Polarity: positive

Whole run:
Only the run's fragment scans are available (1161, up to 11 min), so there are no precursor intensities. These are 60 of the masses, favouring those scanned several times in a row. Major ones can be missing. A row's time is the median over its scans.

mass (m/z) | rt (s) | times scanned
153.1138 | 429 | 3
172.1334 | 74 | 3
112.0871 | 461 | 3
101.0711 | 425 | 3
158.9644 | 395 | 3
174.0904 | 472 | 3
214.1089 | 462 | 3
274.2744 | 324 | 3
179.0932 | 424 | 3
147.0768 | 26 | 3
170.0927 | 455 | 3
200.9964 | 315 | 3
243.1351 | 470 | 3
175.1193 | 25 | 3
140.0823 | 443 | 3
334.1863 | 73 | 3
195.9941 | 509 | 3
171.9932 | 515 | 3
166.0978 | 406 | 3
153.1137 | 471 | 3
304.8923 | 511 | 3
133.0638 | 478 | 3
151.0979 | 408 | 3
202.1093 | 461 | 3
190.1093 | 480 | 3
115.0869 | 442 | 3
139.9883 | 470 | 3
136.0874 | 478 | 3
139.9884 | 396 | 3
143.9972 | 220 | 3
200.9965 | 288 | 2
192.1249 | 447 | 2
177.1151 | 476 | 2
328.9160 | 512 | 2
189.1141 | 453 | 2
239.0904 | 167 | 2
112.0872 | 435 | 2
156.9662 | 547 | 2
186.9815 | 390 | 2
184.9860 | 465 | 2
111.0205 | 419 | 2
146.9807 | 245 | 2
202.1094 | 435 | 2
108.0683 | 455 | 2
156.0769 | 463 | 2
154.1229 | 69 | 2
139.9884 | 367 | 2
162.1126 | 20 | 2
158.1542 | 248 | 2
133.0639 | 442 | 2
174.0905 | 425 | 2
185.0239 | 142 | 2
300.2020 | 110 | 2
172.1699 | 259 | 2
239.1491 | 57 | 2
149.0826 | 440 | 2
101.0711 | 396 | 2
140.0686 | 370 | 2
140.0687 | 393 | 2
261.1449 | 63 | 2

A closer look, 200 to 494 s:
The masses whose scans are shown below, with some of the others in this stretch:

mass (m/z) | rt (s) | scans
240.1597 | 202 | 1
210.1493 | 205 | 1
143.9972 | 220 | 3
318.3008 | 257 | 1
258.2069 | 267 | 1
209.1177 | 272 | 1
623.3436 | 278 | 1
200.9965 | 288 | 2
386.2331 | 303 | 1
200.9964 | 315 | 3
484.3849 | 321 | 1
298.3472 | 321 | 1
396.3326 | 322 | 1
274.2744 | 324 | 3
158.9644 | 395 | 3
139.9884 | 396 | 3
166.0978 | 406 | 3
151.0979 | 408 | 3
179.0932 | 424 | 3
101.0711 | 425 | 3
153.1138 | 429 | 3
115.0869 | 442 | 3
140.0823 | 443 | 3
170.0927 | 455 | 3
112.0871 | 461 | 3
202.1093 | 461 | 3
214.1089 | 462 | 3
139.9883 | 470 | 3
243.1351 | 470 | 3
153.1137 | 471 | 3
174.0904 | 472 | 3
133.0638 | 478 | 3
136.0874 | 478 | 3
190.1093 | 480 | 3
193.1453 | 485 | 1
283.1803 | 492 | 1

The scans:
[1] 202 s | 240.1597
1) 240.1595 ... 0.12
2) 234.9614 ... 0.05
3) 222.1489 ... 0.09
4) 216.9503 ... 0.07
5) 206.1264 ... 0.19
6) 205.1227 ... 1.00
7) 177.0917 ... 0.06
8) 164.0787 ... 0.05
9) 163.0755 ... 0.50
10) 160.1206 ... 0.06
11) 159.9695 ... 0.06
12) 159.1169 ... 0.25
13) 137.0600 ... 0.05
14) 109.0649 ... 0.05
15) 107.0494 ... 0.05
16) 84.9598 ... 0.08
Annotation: Likely 2-Hydroxyibuprofen, CC(C(=O)O)c1ccc(CC(C)(C)O)cc1 (C13H18O3, [M+NH4]+). (p = 0.80).
Peaks: 240.1595 = precursor; 222.1489 = C13H20NO2+ (H2O lost); 205.1227 = C13H17O2+ (H2O + NH3 lost); 177.0917 = C11H13O2+; 163.0755 = C10H11O2+ (piece *Cc1ccc(C(C)C(=O)O)cc1); 159.1169 = C12H15+; 137.0600 = C8H9O2+ (C5H13NO lost); 109.0649 = C7H9O+ (C6H13NO2 lost); 107.0494 = C7H7O+ (C6H15NO2 lost)
Ranked candidates for C13H18O3 [M+NH4]+: 80% 2-Hydroxyibuprofen, CC(C(=O)O)c1ccc(CC(C)(C)O)cc1; 20% not listed

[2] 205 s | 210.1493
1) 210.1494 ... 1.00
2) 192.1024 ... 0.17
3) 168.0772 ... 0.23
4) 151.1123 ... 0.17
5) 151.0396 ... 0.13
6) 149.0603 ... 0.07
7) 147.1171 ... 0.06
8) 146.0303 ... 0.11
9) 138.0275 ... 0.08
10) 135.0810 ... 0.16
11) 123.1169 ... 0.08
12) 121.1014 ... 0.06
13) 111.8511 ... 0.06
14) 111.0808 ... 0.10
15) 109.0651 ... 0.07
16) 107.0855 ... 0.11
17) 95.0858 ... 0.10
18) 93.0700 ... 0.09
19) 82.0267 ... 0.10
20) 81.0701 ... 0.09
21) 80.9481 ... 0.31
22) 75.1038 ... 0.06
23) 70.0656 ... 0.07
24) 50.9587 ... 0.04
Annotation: Tentative composition C12H20NO2+.

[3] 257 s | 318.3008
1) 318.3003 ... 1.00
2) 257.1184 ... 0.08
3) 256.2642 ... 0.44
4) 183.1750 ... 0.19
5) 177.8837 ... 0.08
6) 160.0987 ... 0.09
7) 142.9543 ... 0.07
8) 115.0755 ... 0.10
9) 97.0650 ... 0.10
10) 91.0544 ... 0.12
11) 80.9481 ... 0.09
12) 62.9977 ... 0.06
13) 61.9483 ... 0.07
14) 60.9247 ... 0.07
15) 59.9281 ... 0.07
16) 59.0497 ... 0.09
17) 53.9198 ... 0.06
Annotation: Ion C18H40NO3+, likely [M+H]+ of C18H39NO3; structure open.

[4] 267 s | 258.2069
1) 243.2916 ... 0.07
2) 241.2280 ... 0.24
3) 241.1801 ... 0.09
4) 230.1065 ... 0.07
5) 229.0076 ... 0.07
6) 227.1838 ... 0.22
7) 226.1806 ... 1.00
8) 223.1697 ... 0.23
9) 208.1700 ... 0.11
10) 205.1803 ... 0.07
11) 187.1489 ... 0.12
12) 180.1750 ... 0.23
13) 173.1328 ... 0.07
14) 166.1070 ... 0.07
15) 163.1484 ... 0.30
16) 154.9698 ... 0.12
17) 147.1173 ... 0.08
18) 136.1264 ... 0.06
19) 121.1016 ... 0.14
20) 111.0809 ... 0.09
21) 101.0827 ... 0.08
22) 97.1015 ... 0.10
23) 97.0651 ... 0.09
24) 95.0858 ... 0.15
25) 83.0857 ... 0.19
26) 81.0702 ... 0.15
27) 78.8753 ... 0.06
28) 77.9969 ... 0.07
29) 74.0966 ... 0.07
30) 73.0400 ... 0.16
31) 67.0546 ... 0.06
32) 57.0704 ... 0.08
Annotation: Ion C14H28NO3+, likely [M+H]+ of C14H27NO3; structure open. (p = 0.90).
Peaks: 241.1801 = C14H25O3+ (NH3 lost); 226.1806 = C13H24NO2+ (CH4O lost); 223.1697 = C14H23O2+ (H2O + NH3 lost); 208.1700 = C13H22NO+; 205.1803 = C11H25O3+ (C3H3N lost); 187.1489 = C14H19+; 180.1750 = C12H22N+ (C2H6O3 lost); 173.1328 = C13H17+; 163.1484 = C12H19+; 147.1173 = C11H15+; 121.1016 = C9H13+; 111.0809 = C7H11O+ (C7H17NO2 lost); 97.1015 = C7H13+ (C7H15NO3 lost); 97.0651 = C6H9O+ (C8H19NO2 lost); 95.0858 = C7H11+ (C7H17NO3 lost); 83.0857 = C6H11+ (C8H17NO3 lost); 81.0702 = C6H9+ (C8H19NO3 lost); 74.0966 = C4H12N+ (C10H16O3 lost); 67.0546 = C5H7+ (C9H21NO3 lost); 57.0704 = C4H9+

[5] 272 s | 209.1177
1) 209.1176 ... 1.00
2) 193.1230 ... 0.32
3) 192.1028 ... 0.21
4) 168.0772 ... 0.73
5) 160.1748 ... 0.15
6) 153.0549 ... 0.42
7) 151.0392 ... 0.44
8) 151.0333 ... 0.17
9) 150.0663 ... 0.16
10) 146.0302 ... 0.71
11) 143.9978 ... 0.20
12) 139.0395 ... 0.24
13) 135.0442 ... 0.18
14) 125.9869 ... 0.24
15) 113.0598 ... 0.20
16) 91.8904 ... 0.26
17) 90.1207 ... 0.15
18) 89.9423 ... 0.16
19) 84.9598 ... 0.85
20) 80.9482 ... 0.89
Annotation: Composition C12H17O3+; not identified further. This scan alone may not settle the call.

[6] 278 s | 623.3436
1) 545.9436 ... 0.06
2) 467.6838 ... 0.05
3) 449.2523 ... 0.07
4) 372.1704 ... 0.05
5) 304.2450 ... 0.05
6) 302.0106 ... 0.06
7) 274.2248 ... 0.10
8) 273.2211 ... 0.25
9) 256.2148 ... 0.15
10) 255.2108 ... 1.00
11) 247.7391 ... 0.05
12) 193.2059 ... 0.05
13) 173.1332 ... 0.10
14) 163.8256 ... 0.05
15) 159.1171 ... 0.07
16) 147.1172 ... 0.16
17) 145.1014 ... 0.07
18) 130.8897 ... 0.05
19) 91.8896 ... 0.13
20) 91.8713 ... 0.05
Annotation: Ion C33H51O11+, likely [M+H]+ of C33H50O11; structure open. This scan alone may not settle the call. (p = 0.89).
Peaks: 273.2211 = C19H29O+; 255.2108 = C19H27+; 173.1332 = C13H17+; 159.1171 = C12H15+; 147.1172 = C11H15+; 145.1014 = C11H13+
Ranked candidates for C33H50O11 [M+H]+: 11% CC1C2C(CC3C4CCC5CC(OC6OC(C(=O)O)C(O)C(O)C6O)CCC5(C)C4CCC32C)OC12CCC(C(=O)O)CO2 (in silico); 89% not listed

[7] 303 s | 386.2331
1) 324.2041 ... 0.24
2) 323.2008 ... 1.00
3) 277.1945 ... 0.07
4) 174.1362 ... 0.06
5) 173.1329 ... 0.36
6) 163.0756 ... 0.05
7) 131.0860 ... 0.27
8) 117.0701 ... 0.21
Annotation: [M+NH4]+ of C23H28O4; best candidate, uncertain: CC(C(=O)O)c1ccc(CCCCCc2ccc(C(C)C(=O)O)cc2)cc1. (p = 0.53).
Peaks: 323.2008 = C22H27O2+ (CH5NO2 lost); 173.1329 = C13H17+; 163.0756 = C10H11O2+; 131.0860 = C10H11+; 117.0701 = C9H9+
Ranked candidates for C23H28O4 [M+NH4]+: 53% CC(C(=O)O)c1ccc(CCCCCc2ccc(C(C)C(=O)O)cc2)cc1; 9% 2-[4-[7-[4-(carboxymethyl)phenyl]heptyl]phenyl]acetic acid, O=C(O)Cc1ccc(CCCCCCCc2ccc(CC(=O)O)cc2)cc1; 5% CC(C(=O)O)c1ccc(CC(C)(C)Cc2ccc(C(C)C(=O)O)cc2)cc1; 33% not listed

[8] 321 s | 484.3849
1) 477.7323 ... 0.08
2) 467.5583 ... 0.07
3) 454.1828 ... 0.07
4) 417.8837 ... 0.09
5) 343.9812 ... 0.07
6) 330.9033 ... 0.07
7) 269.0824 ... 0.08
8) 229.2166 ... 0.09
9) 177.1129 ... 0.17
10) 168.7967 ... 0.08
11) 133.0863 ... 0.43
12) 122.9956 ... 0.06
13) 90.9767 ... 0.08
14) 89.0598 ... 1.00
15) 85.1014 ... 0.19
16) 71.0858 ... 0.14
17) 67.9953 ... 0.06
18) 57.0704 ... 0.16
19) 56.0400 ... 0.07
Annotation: Tentatively CCCCCCCCCCOCCOCCOCCOCCOCCOCCOCCO or a related isomer (C24H50O8, [M+NH4]+). (p = 0.66). Class: Organooxygen compounds.
Peaks: 229.2166 = C14H29O2+; 177.1129 = C8H17O4+; 133.0863 = C6H13O3+; 89.0598 = C4H9O2+; 85.1014 = C6H13+; 71.0858 = C5H11+; 57.0704 = C4H9+

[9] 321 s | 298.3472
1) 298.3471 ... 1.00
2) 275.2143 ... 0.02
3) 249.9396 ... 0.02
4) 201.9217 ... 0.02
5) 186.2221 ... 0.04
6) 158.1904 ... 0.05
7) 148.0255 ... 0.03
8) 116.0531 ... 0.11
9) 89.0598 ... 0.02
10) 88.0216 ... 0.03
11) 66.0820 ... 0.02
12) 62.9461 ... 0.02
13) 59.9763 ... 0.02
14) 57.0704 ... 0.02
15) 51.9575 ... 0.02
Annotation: Composition C20H44N+; not identified further.

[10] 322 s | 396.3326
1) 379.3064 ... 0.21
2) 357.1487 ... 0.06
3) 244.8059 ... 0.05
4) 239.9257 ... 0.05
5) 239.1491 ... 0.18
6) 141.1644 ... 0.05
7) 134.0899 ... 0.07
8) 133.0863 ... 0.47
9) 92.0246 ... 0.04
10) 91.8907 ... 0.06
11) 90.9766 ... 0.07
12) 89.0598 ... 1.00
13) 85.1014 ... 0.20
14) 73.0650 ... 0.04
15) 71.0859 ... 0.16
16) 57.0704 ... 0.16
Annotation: Tentatively 2-[2-[2-[2-(2-decoxyethoxy)ethoxy]ethoxy]ethoxy]ethanol, CCCCCCCCCCOCCOCCOCCOCCOCCO or a related isomer (C20H42O6, [M+NH4]+). (p = 0.51).
Peaks: 379.3064 = C20H43O6+ (NH3 lost); 239.1491 = C10H23O6+ (C10H23N lost); 141.1644 = C10H21+; 133.0863 = C6H13O3+; 89.0598 = C4H9O2+; 85.1014 = C6H13+; 73.0650 = C4H9O+; 71.0859 = C5H11+; 57.0704 = C4H9+

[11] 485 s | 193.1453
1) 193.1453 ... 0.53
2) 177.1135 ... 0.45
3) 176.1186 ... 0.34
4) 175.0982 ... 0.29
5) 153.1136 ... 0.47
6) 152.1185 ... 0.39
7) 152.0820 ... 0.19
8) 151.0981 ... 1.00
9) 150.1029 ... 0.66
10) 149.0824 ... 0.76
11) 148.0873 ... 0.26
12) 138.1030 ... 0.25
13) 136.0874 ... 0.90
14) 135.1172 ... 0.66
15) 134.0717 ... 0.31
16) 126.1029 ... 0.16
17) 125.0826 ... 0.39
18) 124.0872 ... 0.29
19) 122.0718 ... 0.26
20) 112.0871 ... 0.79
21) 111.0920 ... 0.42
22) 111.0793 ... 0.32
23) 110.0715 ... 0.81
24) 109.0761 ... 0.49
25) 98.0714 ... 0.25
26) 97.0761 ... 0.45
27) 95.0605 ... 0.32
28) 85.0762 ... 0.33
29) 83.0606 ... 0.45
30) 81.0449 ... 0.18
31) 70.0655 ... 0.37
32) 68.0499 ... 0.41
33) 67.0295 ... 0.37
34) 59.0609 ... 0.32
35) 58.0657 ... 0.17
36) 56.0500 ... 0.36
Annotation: Tentative composition C10H17N4+. This spectrum alone may not be enough to confirm it. (p = 0.67).
Peaks: 193.1453 = precursor; 176.1186 = C10H14N3+ (NH3 lost); 153.1136 = C7H13N4+ (C3H4 lost); 152.1185 = C8H14N3+ (C2H3N lost); 151.0981 = C7H11N4+ (C3H6 lost); 150.1029 = C8H12N3+ (C2H5N lost); 149.0824 = C7H9N4+ (C3H8 lost); 148.0873 = C8H10N3+ (C2H7N lost); 138.1030 = C7H12N3+ (C3H5N lost); 136.0874 = C7H10N3+ (C3H7N lost); 134.0717 = C7H8N3+ (C3H9N lost); 126.1029 = C6H12N3+ (C4H5N lost); 125.0826 = C5H9N4+ (C5H8 lost); 124.0872 = C6H10N3+ (C4H7N lost); 122.0718 = C6H8N3+ (C4H9N lost); 112.0871 = C5H10N3+ (C5H7N lost); 111.0920 = C6H11N2+ (C4H6N2 lost); 110.0715 = C5H8N3+ (C5H9N lost); 109.0761 = C6H9N2+ (C4H8N2 lost); 98.0714 = C4H8N3+ (C6H9N lost); 97.0761 = C5H9N2+ (C5H8N2 lost); 95.0605 = C5H7N2+ (C5H10N2 lost); 85.0762 = C4H9N2+ (C6H8N2 lost); 83.0606 = C4H7N2+ (C6H10N2 lost); 81.0449 = C4H5N2+ (C6H12N2 lost); 70.0655 = C4H8N+ (C6H9N3 lost); 68.0499 = C4H6N+ (C6H11N3 lost); 67.0295 = C3H3N2+ (C7H14N2 lost); 59.0609 = C2H7N2+ (C8H10N2 lost); 58.0657 = C3H8N+ (C7H9N3 lost); 56.0500 = C3H6N+ (C7H11N3 lost)

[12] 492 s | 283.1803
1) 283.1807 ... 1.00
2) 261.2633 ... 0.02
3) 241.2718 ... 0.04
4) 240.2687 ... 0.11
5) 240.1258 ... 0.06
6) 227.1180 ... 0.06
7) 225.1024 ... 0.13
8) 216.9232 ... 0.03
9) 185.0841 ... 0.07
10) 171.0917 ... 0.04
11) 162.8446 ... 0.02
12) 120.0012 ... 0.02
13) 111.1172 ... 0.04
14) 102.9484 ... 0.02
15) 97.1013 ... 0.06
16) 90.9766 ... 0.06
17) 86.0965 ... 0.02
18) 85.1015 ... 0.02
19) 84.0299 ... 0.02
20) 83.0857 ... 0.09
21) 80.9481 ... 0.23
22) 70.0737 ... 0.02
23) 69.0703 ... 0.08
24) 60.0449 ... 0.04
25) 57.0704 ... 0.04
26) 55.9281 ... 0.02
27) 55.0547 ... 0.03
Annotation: Losses from the precursor: C4H8 to 227.1180. Small ions: 171.0917 C11H11N2+, 111.1172 C8H15+, 97.1013 C7H13+, 86.0965 C5H12N+, 85.1015 C6H13+, 83.0857 C6H11+, 69.0703 C5H9+, 60.0449 C2H6NO+, 57.0704 C4H9+, 55.0547 C4H7+.

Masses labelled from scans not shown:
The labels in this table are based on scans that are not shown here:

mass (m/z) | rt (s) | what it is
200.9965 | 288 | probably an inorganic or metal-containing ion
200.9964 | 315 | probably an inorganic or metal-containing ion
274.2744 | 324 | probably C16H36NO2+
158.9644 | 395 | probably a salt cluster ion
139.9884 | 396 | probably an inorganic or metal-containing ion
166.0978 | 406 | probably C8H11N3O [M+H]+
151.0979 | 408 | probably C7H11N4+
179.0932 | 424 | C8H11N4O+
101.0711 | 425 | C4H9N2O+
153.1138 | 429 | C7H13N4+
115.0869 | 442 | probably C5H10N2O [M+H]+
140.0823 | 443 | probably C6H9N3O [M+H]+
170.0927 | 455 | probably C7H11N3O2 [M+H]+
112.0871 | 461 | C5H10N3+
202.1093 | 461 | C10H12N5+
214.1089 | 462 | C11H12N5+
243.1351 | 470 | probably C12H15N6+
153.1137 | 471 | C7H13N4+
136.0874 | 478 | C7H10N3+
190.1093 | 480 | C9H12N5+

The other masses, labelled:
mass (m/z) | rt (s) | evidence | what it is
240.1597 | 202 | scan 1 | likely 2-Hydroxyibuprofen, C13H18O3 [M+NH4]+
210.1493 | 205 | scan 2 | tentatively C12H20NO2+
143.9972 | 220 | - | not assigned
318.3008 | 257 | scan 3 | probably C18H39NO3 [M+H]+
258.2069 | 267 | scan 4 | probably C14H27NO3 [M+H]+
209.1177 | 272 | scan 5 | probably C12H17O3+
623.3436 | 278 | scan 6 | probably C33H50O11 [M+H]+
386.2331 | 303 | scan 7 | tentatively CC(C(=O)O)c1ccc(CCCCCc2ccc(C(C)C(=O)O)cc2)cc1, C23H28O4 [M+NH4]+
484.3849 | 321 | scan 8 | tentatively CCCCCCCCCCOCCOCCOCCOCCOCCOCCOCCO or an isomer, C24H50O8 [M+NH4]+, usually a lab contaminant
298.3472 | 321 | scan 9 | probably C20H44N+
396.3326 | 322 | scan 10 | tentatively 2-[2-[2-[2-(2-decoxyethoxy)ethoxy]ethoxy]ethoxy]ethanol or an isomer, C20H42O6 [M+NH4]+, usually a lab contaminant
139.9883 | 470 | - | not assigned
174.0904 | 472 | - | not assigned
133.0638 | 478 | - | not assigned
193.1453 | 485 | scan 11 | tentatively C10H17N4+
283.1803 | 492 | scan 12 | not assigned